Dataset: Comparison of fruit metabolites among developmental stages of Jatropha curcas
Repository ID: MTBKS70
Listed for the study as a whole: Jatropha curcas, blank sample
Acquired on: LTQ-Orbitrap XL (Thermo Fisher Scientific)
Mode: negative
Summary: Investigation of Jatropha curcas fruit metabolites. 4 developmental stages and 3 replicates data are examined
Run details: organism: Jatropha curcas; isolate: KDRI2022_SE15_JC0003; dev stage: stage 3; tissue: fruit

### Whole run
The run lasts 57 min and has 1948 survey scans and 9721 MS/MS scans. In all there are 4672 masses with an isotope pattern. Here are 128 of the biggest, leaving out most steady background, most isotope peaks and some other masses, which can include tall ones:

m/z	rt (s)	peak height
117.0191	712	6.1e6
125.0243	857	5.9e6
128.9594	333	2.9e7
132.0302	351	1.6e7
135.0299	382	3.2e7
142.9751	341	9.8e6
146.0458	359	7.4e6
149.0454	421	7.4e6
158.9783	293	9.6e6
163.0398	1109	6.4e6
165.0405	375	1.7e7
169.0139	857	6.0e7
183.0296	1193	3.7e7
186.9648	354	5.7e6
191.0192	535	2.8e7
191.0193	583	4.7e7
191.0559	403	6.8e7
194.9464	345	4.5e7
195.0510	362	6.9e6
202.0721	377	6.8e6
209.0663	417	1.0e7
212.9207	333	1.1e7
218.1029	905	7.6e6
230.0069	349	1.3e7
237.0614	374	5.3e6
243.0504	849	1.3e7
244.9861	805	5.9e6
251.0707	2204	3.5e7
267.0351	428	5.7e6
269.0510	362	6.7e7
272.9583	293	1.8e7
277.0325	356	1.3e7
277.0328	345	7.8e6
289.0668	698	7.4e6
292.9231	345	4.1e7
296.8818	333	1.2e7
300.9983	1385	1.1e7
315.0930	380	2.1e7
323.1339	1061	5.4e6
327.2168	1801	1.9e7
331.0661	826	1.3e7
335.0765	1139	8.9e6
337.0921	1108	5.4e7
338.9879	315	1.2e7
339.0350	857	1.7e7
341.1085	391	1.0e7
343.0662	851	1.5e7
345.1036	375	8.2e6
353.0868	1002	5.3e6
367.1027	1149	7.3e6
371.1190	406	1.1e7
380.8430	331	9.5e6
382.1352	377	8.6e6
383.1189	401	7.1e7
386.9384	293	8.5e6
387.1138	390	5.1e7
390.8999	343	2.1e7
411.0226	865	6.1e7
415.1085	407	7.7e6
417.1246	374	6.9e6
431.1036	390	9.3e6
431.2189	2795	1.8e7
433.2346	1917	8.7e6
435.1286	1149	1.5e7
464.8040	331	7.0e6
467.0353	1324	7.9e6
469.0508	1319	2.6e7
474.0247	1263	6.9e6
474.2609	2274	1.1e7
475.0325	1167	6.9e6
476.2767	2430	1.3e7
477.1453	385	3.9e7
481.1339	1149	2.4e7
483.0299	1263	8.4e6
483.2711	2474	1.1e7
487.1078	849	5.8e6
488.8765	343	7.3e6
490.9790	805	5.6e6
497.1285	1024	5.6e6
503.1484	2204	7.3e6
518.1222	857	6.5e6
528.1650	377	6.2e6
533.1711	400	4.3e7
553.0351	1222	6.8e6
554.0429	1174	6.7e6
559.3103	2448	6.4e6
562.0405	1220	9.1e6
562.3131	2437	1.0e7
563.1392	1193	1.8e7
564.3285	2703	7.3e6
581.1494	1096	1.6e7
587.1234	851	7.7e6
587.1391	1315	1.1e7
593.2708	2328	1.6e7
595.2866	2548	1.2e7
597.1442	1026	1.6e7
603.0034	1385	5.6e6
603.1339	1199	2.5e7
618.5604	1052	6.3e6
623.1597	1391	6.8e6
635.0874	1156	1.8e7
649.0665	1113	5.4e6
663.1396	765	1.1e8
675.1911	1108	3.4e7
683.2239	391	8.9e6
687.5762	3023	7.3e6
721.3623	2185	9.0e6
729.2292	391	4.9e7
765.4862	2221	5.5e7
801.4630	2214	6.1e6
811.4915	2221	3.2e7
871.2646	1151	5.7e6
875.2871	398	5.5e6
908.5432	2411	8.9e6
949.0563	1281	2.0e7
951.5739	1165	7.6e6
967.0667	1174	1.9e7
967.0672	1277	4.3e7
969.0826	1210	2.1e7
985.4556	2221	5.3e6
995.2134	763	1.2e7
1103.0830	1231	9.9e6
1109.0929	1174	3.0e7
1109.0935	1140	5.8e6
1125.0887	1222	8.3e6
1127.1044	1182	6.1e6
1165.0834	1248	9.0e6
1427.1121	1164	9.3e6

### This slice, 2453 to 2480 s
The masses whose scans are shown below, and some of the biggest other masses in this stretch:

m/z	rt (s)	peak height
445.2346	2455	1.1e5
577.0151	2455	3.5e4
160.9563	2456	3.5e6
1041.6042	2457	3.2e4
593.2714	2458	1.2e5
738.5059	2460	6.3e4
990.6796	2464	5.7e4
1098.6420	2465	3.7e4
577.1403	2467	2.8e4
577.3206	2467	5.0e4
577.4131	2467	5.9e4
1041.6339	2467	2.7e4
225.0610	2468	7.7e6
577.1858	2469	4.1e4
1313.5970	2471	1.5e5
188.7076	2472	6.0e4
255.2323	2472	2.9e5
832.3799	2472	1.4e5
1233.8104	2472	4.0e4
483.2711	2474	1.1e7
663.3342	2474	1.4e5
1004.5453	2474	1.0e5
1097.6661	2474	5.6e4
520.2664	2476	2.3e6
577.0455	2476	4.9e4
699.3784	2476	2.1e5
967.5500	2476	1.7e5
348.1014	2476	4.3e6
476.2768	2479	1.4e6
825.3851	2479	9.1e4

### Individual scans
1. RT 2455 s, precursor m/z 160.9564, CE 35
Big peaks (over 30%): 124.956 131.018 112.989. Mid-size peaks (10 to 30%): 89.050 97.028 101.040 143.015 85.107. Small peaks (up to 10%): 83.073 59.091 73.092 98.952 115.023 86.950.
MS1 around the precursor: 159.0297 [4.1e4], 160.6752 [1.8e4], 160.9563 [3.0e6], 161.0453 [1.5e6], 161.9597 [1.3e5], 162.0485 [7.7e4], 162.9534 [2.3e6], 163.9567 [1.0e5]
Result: Ion formula probably C6H3Cl2O-. A better scan would help confirm this. Much of the strong signal is not assigned to this ion.

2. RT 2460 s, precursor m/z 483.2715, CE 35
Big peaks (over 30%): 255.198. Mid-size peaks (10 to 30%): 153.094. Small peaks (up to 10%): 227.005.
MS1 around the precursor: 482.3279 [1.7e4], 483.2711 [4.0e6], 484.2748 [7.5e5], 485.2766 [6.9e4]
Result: Tentatively the lipid LPG 16:0 (C22H45O9P, [M-H]-). A better scan would help confirm this. Estimated probability 0.66.
Peak assignments: 255.198 C15H27O3-

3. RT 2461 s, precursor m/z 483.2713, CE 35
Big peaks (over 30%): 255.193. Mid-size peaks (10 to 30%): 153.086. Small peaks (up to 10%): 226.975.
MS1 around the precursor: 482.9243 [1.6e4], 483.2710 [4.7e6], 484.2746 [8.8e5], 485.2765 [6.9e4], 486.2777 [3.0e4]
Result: Ion formula probably C22H44O9P-. A better scan would help confirm this. Much of the strong signal is not assigned to this ion.

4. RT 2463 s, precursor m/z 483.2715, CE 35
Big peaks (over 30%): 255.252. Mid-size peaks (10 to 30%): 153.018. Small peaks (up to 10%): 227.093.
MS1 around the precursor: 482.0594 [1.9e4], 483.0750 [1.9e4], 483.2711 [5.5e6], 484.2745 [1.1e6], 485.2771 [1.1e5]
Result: Ion formula probably C22H44O9P-. A better scan would help confirm this. Much of the strong signal is not assigned to this ion.

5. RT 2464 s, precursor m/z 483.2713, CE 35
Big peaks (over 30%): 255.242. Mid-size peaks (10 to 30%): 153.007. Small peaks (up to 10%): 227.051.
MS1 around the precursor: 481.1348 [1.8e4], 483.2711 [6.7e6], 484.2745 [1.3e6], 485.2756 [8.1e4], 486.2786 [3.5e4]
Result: Ion formula probably C22H44O9P-. A better scan would help confirm this. Much of the strong signal is not assigned to this ion.

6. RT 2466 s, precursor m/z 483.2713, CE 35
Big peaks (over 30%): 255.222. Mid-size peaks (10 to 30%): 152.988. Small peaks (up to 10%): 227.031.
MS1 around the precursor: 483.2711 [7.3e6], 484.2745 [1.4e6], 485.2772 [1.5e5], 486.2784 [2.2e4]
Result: Ion formula probably C22H44O9P-. A better scan would help confirm this. Much of the strong signal is not assigned to this ion.

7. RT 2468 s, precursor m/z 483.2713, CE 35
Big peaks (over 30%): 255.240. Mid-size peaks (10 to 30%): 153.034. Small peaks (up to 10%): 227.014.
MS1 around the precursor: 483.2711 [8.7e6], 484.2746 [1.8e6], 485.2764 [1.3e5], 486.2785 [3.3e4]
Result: Ion formula probably C22H44O9P-. A better scan would help confirm this. Much of the strong signal is not assigned to this ion.

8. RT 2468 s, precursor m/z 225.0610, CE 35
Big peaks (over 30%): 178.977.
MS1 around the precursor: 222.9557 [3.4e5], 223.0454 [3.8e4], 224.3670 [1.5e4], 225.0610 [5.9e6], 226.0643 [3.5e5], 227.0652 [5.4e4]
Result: Ion formula probably C7H13O8-. A better scan would help confirm this. Much of the strong signal is not assigned to this ion.

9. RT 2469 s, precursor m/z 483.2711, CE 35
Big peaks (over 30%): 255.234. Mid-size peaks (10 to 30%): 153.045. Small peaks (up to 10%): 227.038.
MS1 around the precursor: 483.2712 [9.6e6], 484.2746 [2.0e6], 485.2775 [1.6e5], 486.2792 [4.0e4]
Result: Tentatively the lipid LPG 16:0 (C22H45O9P, [M-H]-). A better scan would help confirm this. Estimated probability 0.67.
Peak assignments: 255.234 C16H31O2-

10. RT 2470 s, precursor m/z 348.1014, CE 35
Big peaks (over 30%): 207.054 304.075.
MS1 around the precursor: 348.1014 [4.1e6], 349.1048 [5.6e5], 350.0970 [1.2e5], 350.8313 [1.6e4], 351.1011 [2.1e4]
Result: [M-H]- of C16H19N3O4S; a weak lead is Ampicillin, CC1(C)SC2C(NC(=O)C(N)c3ccccc3)C(=O)N2C1C(=O)O or something close to it. A better scan would help confirm this. Estimated probability 0.68.
Peak assignments: 304.075 C14H14N3O3S-

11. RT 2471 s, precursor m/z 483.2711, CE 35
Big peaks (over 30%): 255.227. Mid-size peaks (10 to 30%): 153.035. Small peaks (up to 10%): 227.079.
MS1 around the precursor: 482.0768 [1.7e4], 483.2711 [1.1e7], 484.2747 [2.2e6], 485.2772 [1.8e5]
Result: Tentatively the lipid LPG 16:0 (C22H45O9P, [M-H]-). A better scan would help confirm this. Estimated probability 0.55.

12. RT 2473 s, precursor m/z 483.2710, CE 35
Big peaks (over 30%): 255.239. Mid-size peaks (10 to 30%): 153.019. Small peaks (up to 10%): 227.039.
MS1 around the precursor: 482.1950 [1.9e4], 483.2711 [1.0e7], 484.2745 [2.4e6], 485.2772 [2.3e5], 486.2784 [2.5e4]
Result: Ion formula probably C22H44O9P-. A better scan would help confirm this. Much of the strong signal is not assigned to this ion.

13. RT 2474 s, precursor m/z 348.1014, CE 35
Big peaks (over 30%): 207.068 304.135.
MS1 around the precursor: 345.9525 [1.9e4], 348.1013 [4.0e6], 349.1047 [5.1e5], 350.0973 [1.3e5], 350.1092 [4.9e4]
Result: [M-H]- of C16H19N3O4S; a weak lead is Ampicillin, CC1(C)SC2C(NC(=O)C(N)c3ccccc3)C(=O)N2C1C(=O)O or something close to it. A better scan would help confirm this. Estimated probability 0.68.

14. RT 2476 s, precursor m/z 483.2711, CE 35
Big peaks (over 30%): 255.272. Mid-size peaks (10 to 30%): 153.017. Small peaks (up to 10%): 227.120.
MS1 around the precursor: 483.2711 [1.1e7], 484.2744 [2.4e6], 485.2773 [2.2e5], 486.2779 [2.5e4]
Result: Ion formula probably C22H44O9P-. A better scan would help confirm this. Much of the strong signal is not assigned to this ion.

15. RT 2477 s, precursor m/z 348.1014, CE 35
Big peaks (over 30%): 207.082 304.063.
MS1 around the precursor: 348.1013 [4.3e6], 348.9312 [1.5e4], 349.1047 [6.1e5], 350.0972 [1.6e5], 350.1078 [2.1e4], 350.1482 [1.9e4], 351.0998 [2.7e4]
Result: [M-H]- of C16H19N3O4S; a weak lead is Ampicillin, CC1(C)SC2C(NC(=O)C(N)c3ccccc3)C(=O)N2C1C(=O)O or something close to it. A better scan would help confirm this. Estimated probability 0.56.
Peak assignments: 304.063 C15H14NO4S-

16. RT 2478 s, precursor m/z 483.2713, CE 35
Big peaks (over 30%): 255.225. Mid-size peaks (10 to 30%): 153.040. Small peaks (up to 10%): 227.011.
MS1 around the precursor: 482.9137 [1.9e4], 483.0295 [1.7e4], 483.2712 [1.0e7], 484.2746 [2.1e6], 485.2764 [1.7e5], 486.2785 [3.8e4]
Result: Tentatively the lipid LPG 16:0 (C22H45O9P, [M-H]-). A better scan would help confirm this. Estimated probability 0.67.
Peak assignments: 153.040 C4H9O6- | 227.011 C9H8O5P-

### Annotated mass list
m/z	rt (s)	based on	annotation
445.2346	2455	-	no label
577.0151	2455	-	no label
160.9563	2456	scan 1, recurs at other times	tentatively C6H3Cl2O- (the spectrum may be mixed) (perhaps background, or a peak's tail)
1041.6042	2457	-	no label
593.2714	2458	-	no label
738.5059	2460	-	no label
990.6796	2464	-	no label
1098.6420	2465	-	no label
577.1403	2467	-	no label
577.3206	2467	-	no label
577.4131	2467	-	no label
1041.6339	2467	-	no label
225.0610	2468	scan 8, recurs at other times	tentatively C7H13O8- (the spectrum may be mixed) (perhaps background, or a peak's tail)
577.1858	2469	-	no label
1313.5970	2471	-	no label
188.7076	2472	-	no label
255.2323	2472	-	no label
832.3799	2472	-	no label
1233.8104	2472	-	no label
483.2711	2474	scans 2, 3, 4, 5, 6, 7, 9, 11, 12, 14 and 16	tentatively LPG 16:0, C22H45O9P [M-H]-
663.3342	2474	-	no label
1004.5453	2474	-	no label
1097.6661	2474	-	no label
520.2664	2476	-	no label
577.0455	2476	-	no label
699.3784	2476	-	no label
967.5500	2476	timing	probably [2M-H]- of the molecule that gives 483.2711 (tentatively LPG 16:0)
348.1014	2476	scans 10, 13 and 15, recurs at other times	tentatively Ampicillin or an isomer, C16H19N3O4S [M-H]- (perhaps background, or a peak's tail)
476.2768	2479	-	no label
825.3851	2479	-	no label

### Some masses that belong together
- At 2474 s, 2 masses probably come from one molecule, tentatively LPG 16:0 (C22H45O9P): 483.2711 [M-H]- and 967.5500 [2M-H]-.